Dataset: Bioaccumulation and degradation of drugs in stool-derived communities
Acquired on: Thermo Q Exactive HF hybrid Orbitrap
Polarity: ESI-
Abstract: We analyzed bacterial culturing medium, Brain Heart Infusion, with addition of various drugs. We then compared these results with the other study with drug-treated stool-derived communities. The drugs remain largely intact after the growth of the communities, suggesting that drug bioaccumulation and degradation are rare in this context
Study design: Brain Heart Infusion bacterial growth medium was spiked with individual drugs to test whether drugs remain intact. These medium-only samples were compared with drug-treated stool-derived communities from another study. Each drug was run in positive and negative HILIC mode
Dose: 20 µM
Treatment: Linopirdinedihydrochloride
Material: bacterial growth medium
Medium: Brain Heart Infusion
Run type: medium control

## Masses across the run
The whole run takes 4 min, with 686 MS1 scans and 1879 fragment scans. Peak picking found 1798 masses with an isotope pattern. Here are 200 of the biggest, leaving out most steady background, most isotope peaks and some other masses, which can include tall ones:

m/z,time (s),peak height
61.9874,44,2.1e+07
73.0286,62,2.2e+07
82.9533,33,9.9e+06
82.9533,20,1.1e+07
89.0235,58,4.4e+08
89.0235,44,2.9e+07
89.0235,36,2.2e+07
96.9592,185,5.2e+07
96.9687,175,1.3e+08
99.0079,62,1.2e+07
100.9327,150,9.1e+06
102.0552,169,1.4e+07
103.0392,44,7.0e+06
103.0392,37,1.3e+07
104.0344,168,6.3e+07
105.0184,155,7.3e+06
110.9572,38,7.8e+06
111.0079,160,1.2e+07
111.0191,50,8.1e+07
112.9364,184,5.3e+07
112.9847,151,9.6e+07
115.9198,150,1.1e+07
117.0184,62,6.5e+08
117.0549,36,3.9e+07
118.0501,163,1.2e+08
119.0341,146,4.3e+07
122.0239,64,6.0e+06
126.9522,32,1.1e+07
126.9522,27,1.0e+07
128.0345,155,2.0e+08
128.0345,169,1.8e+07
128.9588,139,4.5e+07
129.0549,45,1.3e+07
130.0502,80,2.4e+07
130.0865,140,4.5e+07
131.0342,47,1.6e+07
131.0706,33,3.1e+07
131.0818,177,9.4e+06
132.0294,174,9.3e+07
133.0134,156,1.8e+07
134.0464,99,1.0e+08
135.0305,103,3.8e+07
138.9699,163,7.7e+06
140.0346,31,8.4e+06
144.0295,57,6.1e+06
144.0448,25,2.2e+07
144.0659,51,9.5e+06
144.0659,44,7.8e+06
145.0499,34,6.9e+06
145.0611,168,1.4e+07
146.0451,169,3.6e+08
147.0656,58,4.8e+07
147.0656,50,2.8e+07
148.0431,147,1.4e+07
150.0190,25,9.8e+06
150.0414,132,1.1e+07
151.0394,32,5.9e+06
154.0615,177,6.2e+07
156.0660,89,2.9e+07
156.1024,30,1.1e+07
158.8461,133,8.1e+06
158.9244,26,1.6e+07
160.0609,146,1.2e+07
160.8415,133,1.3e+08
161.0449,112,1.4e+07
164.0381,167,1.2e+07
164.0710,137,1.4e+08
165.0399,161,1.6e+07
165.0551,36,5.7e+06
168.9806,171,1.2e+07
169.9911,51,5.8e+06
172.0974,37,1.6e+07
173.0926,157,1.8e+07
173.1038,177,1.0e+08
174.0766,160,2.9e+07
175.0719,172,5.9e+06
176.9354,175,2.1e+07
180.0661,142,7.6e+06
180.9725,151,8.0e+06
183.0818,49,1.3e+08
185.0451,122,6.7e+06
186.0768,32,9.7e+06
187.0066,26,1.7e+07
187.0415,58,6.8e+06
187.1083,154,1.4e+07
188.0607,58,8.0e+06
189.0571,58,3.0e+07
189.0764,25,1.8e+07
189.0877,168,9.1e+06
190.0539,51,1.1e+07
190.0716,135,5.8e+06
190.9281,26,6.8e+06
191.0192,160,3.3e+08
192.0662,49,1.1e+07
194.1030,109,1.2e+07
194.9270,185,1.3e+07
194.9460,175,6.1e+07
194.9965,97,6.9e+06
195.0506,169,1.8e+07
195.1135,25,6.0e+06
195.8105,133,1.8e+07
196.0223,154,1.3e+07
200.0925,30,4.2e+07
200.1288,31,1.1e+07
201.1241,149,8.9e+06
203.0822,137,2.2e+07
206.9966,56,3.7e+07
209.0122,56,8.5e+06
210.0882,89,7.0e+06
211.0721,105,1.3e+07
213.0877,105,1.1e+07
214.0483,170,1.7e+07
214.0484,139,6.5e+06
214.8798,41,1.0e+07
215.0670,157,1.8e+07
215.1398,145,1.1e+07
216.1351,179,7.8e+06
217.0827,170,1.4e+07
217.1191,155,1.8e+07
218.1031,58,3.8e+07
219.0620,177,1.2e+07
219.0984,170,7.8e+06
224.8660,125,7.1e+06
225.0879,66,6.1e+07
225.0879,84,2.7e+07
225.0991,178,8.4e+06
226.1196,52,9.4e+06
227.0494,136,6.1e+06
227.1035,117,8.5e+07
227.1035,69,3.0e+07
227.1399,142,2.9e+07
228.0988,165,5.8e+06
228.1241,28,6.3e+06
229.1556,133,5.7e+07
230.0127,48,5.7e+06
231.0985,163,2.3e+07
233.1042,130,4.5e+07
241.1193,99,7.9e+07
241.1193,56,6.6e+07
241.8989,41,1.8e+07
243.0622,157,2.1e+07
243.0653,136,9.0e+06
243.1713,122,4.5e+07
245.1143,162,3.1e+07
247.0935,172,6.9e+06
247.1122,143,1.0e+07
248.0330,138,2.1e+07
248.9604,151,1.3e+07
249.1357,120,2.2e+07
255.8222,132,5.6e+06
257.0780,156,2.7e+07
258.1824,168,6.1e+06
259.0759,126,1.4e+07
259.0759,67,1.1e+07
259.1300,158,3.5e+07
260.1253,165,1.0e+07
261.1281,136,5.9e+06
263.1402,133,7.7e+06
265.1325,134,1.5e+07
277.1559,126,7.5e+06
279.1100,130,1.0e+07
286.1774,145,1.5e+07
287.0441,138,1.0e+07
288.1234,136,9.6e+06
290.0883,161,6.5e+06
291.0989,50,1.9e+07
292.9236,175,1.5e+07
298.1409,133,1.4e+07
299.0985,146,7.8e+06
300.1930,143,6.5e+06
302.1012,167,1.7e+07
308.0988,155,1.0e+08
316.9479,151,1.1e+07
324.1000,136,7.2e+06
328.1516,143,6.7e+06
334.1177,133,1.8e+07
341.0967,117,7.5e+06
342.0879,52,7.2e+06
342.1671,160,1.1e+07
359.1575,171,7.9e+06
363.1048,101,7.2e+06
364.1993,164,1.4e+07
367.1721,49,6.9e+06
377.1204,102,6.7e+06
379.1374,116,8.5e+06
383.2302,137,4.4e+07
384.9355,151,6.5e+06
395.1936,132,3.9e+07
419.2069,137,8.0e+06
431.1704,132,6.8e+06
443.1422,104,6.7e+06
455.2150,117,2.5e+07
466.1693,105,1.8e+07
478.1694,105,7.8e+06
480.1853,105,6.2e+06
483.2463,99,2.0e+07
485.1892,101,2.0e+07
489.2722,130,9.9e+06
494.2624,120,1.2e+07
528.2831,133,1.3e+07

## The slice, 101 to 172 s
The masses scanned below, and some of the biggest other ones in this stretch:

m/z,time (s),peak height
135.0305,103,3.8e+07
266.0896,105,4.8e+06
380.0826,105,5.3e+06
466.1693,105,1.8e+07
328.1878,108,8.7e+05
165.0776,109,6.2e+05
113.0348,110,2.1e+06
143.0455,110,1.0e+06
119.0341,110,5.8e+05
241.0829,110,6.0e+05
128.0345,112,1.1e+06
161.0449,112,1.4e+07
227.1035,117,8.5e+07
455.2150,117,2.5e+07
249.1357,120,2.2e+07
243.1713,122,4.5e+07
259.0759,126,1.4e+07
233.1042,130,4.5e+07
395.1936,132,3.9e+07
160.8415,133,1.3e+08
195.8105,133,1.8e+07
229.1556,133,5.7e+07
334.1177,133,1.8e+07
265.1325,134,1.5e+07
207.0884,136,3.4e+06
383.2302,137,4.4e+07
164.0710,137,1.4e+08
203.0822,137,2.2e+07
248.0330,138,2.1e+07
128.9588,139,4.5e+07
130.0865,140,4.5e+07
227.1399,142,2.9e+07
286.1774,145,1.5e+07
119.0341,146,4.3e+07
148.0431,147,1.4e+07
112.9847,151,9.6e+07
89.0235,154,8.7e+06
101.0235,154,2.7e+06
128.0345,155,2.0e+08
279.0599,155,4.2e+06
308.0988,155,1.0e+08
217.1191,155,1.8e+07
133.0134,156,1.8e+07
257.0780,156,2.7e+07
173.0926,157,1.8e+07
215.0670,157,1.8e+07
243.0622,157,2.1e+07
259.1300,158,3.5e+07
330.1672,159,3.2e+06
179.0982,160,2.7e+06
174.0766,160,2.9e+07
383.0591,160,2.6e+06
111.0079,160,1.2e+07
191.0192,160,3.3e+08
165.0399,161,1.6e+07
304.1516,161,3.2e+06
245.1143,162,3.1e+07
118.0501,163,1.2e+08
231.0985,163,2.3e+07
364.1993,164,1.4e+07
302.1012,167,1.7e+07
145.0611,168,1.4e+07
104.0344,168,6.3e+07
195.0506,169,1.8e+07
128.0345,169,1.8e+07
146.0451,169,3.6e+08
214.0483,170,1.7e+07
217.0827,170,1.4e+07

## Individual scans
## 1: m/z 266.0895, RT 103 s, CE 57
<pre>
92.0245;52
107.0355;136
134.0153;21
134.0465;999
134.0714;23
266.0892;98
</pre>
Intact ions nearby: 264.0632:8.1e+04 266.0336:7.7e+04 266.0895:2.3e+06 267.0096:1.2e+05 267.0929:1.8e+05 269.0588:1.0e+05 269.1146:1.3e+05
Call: Likely Adenosine, Nc1ncnc2c1ncn2C1OC(CO)C(O)C1O (C10H13N5O4, [M-H]-). (p = 0.78).
Fragment ions:
m/z 92.0245 C4H2N3-
m/z 134.0465 C5H4N5- deprotonated adenine
m/z 266.0892 precursor
Ranked candidates for C10H13N5O4 [M-H]-:
Adenosine, Nc1ncnc2c1ncn2C1OC(CO)C(O)C1O (78%)
not listed (22%)

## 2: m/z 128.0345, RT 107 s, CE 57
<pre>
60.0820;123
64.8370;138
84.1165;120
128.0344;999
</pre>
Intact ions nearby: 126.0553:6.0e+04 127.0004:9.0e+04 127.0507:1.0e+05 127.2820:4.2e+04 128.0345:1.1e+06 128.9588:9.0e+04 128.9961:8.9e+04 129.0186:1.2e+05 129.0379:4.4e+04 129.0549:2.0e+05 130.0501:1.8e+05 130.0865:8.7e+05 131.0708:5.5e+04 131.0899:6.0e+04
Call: The ion is C5H6NO3-. This scan alone may not settle the call.

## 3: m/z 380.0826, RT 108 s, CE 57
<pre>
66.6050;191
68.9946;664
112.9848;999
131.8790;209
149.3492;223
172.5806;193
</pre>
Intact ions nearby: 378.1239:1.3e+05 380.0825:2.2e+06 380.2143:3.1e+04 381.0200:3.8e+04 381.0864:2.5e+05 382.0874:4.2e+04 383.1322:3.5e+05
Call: Appears at about the same time as scan 1, and together they fit one molecule, C10H13N5O4, as [M-H]- there and [M+CF3COO]- here. Likely Adenosine, Nc1ncnc2c1ncn2C1OC(CO)C(O)C1O (C10H13N5O4, [M+CF3COO]-). Another ion of the same compound would help confirm this. (p = 0.73).
Fragment ions:
m/z 68.9946 CF3-
m/z 112.9848 C2F3O2-

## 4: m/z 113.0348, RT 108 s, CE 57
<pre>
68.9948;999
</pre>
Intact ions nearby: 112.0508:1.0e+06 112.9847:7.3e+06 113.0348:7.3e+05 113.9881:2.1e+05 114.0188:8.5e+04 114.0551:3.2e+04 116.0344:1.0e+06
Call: The ion is C4H5N2O2-. May be an in-source fragment. Much of the strong signal is not assigned to this ion. The spectrum may be mixed.

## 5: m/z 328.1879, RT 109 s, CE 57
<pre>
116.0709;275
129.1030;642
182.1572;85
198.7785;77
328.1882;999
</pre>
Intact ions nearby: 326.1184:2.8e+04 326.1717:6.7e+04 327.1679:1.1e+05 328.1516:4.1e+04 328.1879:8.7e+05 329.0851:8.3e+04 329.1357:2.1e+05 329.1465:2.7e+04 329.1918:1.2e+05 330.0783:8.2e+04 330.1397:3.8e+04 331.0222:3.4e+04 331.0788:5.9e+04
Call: The ion is C15H26N3O5-. This scan alone may not settle the call. (p = 0.92).
Fragment ions:
m/z 116.0709 C5H10NO2-
m/z 129.1030 C6H13N2O-
m/z 328.1882 precursor

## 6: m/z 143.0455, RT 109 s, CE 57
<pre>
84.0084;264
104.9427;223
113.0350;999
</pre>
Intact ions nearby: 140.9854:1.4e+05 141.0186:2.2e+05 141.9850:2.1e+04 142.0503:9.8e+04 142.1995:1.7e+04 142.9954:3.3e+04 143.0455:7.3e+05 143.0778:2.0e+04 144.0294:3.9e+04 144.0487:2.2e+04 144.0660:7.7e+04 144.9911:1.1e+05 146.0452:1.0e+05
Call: C5H7N2O3-; most likely C5H8N2O3 as [M-H]-. No structure assigned. (p = 0.83).
Fragment ions:
m/z 84.0084 C3H2NO2-
m/z 113.0350 C4H5N2O2-

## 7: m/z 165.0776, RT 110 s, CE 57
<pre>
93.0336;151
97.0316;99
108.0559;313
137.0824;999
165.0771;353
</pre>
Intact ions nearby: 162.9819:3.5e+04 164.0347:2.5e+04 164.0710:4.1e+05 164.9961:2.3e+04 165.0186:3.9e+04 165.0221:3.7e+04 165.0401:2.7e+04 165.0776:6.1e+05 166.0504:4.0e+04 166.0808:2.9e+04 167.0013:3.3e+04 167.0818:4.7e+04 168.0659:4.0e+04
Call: Tentatively 4-amino-5-formamidomethyl-2-methylpyrimidine, Cc1ncc(CNC=O)c(N)n1 (C7H10N4O, [M-H]-). (p = 0.52).
Fragment ions:
m/z 108.0559 C5H6N3-
m/z 137.0824 C6H9N4-
m/z 165.0771 precursor
Ranked candidates for C7H10N4O [M-H]-:
4-amino-5-formamidomethyl-2-methylpyrimidine, Cc1ncc(CNC=O)c(N)n1 (52%)
not listed (48%)

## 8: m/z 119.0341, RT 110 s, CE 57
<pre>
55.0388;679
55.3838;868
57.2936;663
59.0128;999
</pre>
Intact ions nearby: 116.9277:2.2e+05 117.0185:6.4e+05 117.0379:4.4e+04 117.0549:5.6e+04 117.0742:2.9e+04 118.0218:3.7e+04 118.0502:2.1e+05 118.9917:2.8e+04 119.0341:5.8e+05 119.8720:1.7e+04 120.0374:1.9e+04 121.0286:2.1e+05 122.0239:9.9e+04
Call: The ion is C4H7O4-. This scan alone may not settle the call.

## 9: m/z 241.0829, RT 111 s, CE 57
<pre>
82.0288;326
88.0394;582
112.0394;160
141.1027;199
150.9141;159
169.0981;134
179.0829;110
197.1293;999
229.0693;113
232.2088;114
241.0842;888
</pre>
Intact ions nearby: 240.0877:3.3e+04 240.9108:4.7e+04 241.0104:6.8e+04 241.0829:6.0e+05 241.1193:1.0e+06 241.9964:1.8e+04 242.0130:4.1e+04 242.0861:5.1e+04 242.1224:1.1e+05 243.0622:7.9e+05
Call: Best ion formula, uncertain: C10H13N2O5-. This scan alone may not settle the call. (p = 0.74) The spectrum may be mixed.
Fragment ions:
m/z 82.0288 C4H4NO-
m/z 88.0394 C3H6NO2-
m/z 112.0394 C5H6NO2-
m/z 141.1027 C7H13N2O-
m/z 169.0981 C8H13N2O2-
m/z 179.0829 C9H11N2O2-

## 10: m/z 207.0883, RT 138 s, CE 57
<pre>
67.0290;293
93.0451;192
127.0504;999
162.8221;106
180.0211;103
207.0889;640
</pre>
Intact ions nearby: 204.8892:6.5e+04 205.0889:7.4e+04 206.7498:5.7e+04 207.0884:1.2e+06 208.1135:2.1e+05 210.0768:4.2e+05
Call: C9H11N4O2-; most likely C9H12N4O2 as [M-H]-. No structure assigned. (p = 0.95).
Fragment ions:
m/z 67.0290 C3H3N2-
m/z 93.0451 C5H5N2-
m/z 127.0504 C5H7N2O2-
m/z 207.0889 precursor

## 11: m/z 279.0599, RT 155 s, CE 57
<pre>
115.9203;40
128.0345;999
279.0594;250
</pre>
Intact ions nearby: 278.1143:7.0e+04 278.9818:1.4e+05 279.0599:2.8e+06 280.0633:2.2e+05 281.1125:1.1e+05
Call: [M+Na-2H]- of C10H14N2O6; a weak lead is PyroGlu-Glu, O=C(O)CCC(NC(=O)C1CCC(=O)N1)C(=O)O or something close to it. (p = 0.65). Class: Carboxylic acids and derivatives. Another ion of the same compound would help confirm this.
Fragment ions:
m/z 128.0345 C5H6NO3-
m/z 279.0594 precursor

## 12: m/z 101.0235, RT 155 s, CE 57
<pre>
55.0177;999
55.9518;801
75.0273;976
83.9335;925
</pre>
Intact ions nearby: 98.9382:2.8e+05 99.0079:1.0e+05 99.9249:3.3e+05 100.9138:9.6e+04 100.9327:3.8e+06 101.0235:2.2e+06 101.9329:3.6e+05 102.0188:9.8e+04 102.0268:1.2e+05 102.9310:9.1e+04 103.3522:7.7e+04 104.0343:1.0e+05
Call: The ion is C4H5O3-. This scan alone may not settle the call. The spectrum may be mixed.

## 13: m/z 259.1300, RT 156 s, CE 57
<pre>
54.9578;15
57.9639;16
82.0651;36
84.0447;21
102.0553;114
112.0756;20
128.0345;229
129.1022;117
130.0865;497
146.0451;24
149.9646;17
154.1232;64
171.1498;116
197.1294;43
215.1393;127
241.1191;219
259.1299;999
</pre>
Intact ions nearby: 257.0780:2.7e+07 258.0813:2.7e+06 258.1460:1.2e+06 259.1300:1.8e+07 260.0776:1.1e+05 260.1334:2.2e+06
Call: [M-H]- of C11H20N2O5; a weak lead is Leu-Glu, CC(C)CC(N)C(=O)NC(CCC(=O)O)C(=O)O or something close to it. (p = 0.69). Class: Carboxylic acids and derivatives.
Fragment ions:
m/z 82.0651 C5H8N-
m/z 84.0447 C4H6NO-
m/z 102.0553 C4H8NO2-
m/z 112.0756 C6H10NO-
m/z 128.0345 C5H6NO3-
m/z 129.1022 C6H13N2O-
m/z 130.0865 C6H12NO2-
m/z 146.0451 C5H8NO4-
m/z 154.1232 C9H16NO-
m/z 171.1498 C9H19N2O-
m/z 197.1294 C10H17N2O2-
m/z 215.1393 C10H19N2O3-
m/z 241.1191 C11H17N2O4-
m/z 259.1299 precursor
Ranked candidates for C11H20N2O5 [M-H]-:
Leu-Glu, CC(C)CC(N)C(=O)NC(CCC(=O)O)C(=O)O (10%)
Isoleucylglutamate, CCC(C)C(N)C(=O)NC(CCC(=O)O)C(=O)O (7%)
not listed (83%)

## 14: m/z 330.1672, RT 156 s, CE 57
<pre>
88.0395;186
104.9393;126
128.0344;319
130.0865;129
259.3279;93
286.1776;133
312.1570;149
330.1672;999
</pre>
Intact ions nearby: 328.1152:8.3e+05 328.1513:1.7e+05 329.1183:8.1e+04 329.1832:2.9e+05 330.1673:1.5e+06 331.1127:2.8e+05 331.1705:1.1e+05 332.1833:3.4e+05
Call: Best ion formula, uncertain: C14H24N3O6-. (p = 0.51).
Fragment ions:
m/z 88.0395 C3H6NO2-
m/z 128.0344 C5H6NO3-
m/z 130.0865 C6H12NO2-
m/z 286.1776 C13H24N3O4-
m/z 312.1570 C14H22N3O5-
m/z 330.1672 precursor
Ranked candidates for C14H25N3O6 [M-H]-:
Ile-Glu-Ala, CCC(C)C(N)C(=O)NC(CCC(=O)O)C(=O)NC(C)C(=O)O (27%)
not listed (73%)

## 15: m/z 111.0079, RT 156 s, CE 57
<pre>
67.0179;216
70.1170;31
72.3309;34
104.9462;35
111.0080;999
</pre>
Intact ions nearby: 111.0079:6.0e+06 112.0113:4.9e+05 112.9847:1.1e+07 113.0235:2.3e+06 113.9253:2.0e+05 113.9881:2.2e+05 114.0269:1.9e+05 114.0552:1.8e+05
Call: C5H3O3-; most likely C5H4O3 as [M-H]-. No structure assigned. (p = 0.84).
Fragment ions:
m/z 67.0179 C4H3O-
m/z 111.0080 precursor

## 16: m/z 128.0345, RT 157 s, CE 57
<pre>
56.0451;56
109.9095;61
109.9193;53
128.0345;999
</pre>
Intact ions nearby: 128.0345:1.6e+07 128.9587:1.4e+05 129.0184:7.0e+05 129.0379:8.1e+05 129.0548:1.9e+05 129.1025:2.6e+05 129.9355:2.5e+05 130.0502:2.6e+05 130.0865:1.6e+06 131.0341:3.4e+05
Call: Best ion formula, uncertain: C5H6NO3-. May be an in-source fragment.

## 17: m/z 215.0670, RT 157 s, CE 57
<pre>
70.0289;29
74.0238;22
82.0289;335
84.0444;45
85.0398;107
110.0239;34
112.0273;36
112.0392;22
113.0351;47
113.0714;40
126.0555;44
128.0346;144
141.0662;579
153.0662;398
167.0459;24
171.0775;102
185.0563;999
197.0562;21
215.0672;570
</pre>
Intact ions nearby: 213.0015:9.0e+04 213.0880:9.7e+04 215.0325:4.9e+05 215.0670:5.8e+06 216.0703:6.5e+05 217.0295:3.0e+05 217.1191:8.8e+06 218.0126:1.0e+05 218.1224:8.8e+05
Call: Likely O=C1CCC(C(=O)NC(CO)C(=O)O)N1 or a close isomer (C8H12N2O5, [M-H]-). (p = 0.72). Class: Carboxylic acids and derivatives.
Fragment ions:
m/z 82.0289 C4H4NO-
m/z 84.0444 C4H6NO-
m/z 85.0398 C3H5N2O-
m/z 113.0351 C4H5N2O2-
m/z 126.0555 C6H8NO2-
m/z 128.0346 C5H6NO3-
m/z 141.0662 C6H9N2O2-
m/z 153.0662 C7H9N2O2-
m/z 171.0775 C7H11N2O3-
m/z 185.0563 C7H9N2O4-
m/z 215.0672 precursor

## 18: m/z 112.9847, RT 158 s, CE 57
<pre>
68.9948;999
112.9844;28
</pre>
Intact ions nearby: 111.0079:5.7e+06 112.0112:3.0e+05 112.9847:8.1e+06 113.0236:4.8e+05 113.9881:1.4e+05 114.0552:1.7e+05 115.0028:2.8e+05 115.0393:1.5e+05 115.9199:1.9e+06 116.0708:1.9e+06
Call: Likely Trifluoroacetic acid, O=C(O)C(F)(F)F (C2HF3O2, [M-H]-). This scan alone may not settle the call. (p = 0.76).
Fragment ions:
m/z 68.9948 CF3-
m/z 112.9844 precursor
Ranked candidates for C2HF3O2 [M-H]-:
Trifluoroacetic acid, O=C(O)C(F)(F)F (76%)
not listed (24%)

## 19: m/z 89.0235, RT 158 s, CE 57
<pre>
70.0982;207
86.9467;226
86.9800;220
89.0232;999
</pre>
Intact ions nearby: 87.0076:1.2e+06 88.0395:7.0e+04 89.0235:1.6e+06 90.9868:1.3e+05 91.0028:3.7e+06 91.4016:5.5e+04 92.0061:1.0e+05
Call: The ion is C3H5O3-. May be an in-source fragment.

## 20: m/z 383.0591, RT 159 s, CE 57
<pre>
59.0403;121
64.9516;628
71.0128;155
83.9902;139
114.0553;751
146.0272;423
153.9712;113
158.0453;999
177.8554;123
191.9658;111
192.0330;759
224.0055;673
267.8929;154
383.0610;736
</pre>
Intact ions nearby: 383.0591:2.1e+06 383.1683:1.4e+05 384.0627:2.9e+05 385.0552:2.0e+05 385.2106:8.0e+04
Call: Tentative formulas, best first: C12H19N2O8S2-, score 0.12. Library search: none.

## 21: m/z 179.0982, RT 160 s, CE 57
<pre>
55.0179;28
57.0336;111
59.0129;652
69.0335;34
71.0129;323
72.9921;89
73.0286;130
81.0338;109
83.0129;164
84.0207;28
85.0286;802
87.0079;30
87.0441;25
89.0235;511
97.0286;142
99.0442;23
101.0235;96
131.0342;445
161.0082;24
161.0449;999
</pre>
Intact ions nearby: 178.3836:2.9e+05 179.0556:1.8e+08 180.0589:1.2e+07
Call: No confident formula. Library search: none. The spectrum may be mixed.

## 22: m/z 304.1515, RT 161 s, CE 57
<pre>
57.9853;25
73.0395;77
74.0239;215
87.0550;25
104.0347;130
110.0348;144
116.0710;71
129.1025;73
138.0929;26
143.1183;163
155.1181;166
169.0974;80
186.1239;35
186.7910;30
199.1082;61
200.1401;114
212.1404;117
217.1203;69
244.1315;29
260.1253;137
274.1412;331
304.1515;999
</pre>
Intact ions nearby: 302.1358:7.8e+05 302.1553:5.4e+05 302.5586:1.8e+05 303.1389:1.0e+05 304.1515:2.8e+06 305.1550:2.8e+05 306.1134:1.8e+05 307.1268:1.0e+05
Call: Best ion formula, uncertain: C12H22N3O6-. (p = 0.51).
Fragment ions:
m/z 73.0395 C2H5N2O-
m/z 74.0239 C2H4NO2-
m/z 87.0550 C3H7N2O-
m/z 104.0347 C3H6NO3-
m/z 110.0348 C4H4N3O-
m/z 116.0710 C5H10NO2-
m/z 129.1025 C6H13N2O-
m/z 138.0929 C8H12NO-
m/z 143.1183 C7H15N2O-
m/z 155.1181 C8H15N2O-
m/z 169.0974 C8H13N2O2-
m/z 186.1239 C8H16N3O2-
m/z 199.1082 C9H15N2O3-
m/z 200.1401 C9H18N3O2-
m/z 212.1404 C10H18N3O2-
m/z 274.1412 C11H20N3O5-
m/z 304.1515 precursor

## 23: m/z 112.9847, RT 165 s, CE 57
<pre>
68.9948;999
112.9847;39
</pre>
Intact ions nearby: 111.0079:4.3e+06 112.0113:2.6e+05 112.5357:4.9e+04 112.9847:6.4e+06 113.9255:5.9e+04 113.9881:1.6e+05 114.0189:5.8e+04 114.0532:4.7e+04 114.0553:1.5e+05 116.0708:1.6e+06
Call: Likely Trifluoroacetic acid, O=C(O)C(F)(F)F (C2HF3O2, [M-H]-). (p = 0.78). Class: Carboxylic acids and derivatives. This scan alone may not settle the call.
Fragment ions:
m/z 68.9948 CF3-
m/z 112.9847 precursor
Ranked candidates for C2HF3O2 [M-H]-:
Trifluoroacetic acid, O=C(O)C(F)(F)F (78%)
not listed (22%)

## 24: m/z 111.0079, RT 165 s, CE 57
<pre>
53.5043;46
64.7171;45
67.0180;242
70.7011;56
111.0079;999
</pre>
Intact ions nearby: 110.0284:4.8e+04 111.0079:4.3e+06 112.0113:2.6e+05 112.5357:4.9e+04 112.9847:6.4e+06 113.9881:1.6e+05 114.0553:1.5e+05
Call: C5H3O3-; most likely C5H4O3 as [M-H]-. No structure assigned. This scan alone may not settle the call. (p = 0.86).
Fragment ions:
m/z 67.0180 C4H3O-
m/z 111.0079 precursor
Ranked candidates for C5H4O3 [M-H]-:
3-Furoic acid, O=C(O)c1ccoc1 (32%)
2-Furoic acid, O=C(O)c1ccco1 (7%)
Itaconic anhydride, C=C1CC(=O)OC1=O (3%)
not listed (58%)

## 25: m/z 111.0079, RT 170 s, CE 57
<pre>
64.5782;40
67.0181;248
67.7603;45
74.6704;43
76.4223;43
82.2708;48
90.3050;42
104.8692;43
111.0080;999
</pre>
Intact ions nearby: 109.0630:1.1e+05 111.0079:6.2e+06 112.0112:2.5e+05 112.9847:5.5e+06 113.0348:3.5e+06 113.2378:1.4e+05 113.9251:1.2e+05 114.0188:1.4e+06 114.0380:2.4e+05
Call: The ion is C5H3O3-. This scan alone may not settle the call.

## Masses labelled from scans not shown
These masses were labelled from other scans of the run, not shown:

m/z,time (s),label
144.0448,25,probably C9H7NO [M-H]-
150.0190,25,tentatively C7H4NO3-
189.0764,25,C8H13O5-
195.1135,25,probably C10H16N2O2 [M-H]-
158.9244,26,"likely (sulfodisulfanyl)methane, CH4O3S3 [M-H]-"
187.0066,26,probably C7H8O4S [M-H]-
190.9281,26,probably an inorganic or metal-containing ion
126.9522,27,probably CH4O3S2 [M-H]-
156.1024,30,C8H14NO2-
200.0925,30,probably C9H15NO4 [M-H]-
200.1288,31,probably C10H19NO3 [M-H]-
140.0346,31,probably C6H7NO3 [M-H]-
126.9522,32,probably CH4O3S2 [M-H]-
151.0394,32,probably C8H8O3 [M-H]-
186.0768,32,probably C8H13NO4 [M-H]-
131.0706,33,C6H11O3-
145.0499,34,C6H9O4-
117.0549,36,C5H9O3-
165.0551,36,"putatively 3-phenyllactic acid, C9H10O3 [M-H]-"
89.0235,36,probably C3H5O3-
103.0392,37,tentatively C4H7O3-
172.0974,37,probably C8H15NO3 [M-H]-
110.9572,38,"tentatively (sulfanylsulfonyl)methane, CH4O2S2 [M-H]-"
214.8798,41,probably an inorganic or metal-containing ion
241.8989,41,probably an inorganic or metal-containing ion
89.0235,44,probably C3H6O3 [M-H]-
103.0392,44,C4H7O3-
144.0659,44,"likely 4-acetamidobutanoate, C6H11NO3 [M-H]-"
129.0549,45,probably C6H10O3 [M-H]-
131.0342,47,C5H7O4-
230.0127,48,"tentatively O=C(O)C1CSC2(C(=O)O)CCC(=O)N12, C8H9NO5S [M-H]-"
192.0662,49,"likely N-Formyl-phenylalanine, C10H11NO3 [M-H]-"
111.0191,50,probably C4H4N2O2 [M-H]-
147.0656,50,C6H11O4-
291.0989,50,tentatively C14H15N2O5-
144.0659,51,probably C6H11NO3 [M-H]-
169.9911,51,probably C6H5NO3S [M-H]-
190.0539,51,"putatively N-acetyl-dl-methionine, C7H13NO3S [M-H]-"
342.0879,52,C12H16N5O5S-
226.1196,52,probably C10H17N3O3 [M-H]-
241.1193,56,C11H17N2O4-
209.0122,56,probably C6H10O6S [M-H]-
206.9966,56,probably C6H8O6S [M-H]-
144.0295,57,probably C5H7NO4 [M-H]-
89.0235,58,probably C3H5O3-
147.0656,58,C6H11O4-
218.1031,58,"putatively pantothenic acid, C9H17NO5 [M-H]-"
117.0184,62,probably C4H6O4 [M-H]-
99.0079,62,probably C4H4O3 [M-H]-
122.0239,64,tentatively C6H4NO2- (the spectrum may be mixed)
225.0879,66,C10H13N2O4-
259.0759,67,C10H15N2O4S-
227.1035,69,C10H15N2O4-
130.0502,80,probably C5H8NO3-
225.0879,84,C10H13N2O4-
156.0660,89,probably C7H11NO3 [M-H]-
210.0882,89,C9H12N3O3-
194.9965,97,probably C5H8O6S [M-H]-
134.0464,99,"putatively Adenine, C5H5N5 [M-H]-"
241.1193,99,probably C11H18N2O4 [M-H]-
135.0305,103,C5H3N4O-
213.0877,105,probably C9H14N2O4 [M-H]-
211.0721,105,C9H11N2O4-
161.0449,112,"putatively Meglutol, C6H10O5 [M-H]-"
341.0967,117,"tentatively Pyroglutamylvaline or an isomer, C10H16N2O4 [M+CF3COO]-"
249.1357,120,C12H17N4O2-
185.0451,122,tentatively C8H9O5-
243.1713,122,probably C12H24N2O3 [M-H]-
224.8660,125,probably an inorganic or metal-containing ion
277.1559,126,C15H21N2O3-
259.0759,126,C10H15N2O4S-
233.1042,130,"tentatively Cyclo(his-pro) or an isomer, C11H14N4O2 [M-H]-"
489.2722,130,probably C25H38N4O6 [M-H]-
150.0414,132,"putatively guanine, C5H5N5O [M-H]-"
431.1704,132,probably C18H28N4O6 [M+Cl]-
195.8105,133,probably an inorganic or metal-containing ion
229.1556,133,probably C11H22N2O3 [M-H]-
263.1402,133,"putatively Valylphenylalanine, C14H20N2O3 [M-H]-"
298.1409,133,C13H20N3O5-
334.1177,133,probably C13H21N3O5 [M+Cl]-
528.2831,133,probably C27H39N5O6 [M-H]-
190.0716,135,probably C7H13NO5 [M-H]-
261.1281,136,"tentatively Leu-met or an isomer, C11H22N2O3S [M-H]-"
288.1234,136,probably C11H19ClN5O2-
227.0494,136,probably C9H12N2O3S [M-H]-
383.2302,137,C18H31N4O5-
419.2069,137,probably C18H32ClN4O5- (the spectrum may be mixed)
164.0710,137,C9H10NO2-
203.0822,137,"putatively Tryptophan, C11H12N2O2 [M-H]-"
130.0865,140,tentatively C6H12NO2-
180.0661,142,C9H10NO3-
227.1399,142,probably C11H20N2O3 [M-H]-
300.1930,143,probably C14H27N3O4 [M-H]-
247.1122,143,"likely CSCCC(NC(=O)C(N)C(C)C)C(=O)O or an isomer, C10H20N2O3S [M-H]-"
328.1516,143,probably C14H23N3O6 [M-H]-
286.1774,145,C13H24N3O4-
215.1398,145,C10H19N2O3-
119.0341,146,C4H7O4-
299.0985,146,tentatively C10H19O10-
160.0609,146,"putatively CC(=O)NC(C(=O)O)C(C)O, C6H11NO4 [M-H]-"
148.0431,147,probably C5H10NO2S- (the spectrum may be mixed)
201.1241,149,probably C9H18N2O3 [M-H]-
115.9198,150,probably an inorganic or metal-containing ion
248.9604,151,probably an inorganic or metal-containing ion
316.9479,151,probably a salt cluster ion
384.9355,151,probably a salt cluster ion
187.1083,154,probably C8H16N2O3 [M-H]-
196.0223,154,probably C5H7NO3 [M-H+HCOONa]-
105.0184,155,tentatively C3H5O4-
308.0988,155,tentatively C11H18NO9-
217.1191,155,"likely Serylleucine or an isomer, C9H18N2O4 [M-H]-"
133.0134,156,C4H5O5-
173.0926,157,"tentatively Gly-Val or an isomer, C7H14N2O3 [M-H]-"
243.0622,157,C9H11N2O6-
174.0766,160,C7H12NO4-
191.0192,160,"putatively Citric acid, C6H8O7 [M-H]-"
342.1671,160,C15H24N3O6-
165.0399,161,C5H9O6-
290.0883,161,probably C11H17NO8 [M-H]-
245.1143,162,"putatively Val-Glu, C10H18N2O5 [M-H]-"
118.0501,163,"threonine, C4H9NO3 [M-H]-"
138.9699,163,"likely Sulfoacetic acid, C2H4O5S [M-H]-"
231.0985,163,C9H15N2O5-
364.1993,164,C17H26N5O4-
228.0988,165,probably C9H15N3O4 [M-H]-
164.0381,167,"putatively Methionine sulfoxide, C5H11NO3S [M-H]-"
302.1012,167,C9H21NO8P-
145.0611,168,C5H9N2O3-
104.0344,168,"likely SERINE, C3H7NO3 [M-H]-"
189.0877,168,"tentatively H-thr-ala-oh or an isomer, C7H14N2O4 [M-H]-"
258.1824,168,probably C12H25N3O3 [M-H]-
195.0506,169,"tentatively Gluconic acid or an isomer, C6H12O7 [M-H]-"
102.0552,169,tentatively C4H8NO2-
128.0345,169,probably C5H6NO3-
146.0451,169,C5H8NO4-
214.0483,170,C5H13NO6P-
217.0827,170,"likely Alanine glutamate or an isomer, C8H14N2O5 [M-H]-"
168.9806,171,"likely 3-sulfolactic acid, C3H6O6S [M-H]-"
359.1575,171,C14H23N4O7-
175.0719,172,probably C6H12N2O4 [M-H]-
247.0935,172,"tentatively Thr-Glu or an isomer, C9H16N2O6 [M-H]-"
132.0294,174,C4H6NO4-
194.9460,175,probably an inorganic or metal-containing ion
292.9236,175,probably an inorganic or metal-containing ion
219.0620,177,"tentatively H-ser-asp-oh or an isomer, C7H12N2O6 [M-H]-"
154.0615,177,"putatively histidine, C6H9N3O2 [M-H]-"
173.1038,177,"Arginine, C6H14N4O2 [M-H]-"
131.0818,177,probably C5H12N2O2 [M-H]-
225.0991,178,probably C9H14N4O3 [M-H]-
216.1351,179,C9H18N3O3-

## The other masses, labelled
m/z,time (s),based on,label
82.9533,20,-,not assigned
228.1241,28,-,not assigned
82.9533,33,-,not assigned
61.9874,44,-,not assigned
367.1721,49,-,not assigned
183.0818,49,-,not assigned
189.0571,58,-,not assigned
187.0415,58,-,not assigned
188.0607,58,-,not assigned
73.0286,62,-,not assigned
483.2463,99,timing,probably [2M-H]- of the molecule that gives 241.1193 (C11H18N2O4)
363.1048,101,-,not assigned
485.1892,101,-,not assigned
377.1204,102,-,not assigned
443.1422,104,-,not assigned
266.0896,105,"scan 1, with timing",probably [M-H]- of the molecule that gives 380.0826 (likely Adenosine)
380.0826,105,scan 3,"likely Adenosine, C10H13N5O4 [M+CF3COO]-"
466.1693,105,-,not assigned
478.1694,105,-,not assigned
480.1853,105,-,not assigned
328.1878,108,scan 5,probably C15H26N3O5-
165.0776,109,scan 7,"tentatively 4-amino-5-formamidomethyl-2-methylpyrimidine, C7H10N4O [M-H]-"
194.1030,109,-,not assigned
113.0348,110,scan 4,probably C4H5N2O2- (the spectrum may be mixed)
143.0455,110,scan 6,probably C5H8N2O3 [M-H]-
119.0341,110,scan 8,probably C4H7O4-
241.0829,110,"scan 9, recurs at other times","tentatively C10H13N2O5- (the spectrum may be mixed) (perhaps background, or a peak's tail)"
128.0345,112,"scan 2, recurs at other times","probably C5H6NO3- (perhaps background, or a peak's tail)"
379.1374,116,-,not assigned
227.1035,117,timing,probably [M-H]- of the molecule that gives 341.0967 (tentatively Pyroglutamylvaline or an isomer)
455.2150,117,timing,probably [2M-H]- of the molecule that gives 341.0967 (tentatively Pyroglutamylvaline or an isomer)
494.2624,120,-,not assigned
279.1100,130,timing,probably [M+HCOO]- of the molecule that gives 233.1042 (tentatively Cyclo(his-pro) or an isomer)
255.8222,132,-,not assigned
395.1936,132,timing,probably [M-H]- of the molecule that gives 431.1704 (C18H28N4O6)
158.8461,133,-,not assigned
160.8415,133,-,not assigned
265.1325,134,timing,probably [M+Cl]- of the molecule that gives 229.1556 (C11H22N2O3)
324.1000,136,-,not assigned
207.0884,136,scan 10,probably C9H12N4O2 [M-H]-
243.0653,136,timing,probably [M+Cl]- of the molecule that gives 207.0884 (C9H12N4O2)
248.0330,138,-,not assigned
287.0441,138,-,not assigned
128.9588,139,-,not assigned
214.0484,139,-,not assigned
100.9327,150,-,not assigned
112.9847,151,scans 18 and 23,"likely Trifluoroacetic acid, C2HF3O2 [M-H]-, usually a lab contaminant"
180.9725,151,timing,"probably [M-H+HCOONa]- of the molecule that gives 112.9847 (likely Trifluoroacetic acid), usually a lab contaminant"
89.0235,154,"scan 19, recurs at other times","probably C3H5O3- (perhaps background, or a peak's tail)"
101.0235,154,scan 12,probably C4H5O3- (the spectrum may be mixed)
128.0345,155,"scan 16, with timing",probably [M-H]- of the molecule that gives 196.0223 (C5H7NO3)
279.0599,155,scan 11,"tentatively PyroGlu-Glu or an isomer, C10H14N2O6 [M+Na-2H]-"
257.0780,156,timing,probably [M-H]- of the molecule that gives 279.0599 (tentatively PyroGlu-Glu or an isomer)
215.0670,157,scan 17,"likely O=C1CCC(C(=O)NC(CO)C(=O)O)N1 or an isomer, C8H12N2O5 [M-H]-"
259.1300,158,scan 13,"tentatively Leu-Glu or an isomer, C11H20N2O5 [M-H]-"
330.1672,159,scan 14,tentatively C14H24N3O6-
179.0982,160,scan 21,not assigned
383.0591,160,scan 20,not assigned
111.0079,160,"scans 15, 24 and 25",probably C5H4O3 [M-H]-
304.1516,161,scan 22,tentatively C12H22N3O6-
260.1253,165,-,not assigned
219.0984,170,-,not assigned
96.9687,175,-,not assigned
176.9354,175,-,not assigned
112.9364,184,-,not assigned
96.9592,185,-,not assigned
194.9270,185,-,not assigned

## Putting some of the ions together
- At 99 s, 2 masses probably come from one molecule, C11H18N2O4: 241.1193 [M-H]- and 483.2463 [2M-H]-.
- At 105 s, 2 masses probably come from one molecule, likely Adenosine (C10H13N5O4): 380.0826 [M+CF3COO]- and 266.0896 [M-H]-.
- At 117 s, 3 masses probably come from one molecule, tentatively Pyroglutamylvaline or an isomer (C10H16N2O4): 341.0967 [M+CF3COO]-, 227.1035 [M-H]- and 455.2150 [2M-H]-.
- At 130 s, 2 masses probably come from one molecule, tentatively Cyclo(his-pro) or an isomer (C11H14N4O2): 233.1042 [M-H]- and 279.1100 [M+HCOO]-.
- At 132 s, 2 masses probably come from one molecule, C18H28N4O6: 431.1704 [M+Cl]- and 395.1936 [M-H]-.
- At 133 s, 2 masses probably come from one molecule, C11H22N2O3: 229.1556 [M-H]- and 265.1325 [M+Cl]-.
- At 136 s, 2 masses probably come from one molecule, C9H12N4O2: 207.0884 [M-H]- and 243.0653 [M+Cl]-.
- At 151 s, 2 masses probably come from one molecule, likely Trifluoroacetic acid (C2HF3O2), usually a lab contaminant: 112.9847 [M-H]- and 180.9725 [M-H+HCOONa]-.
- At 154 s, 2 masses probably come from one molecule, C5H7NO3: 196.0223 [M-H+HCOONa]- and 128.0345 [M-H]-.
- At 155 s, 2 masses probably come from one molecule, tentatively PyroGlu-Glu or an isomer (C10H14N2O6): 279.0599 [M+Na-2H]- and 257.0780 [M-H]-.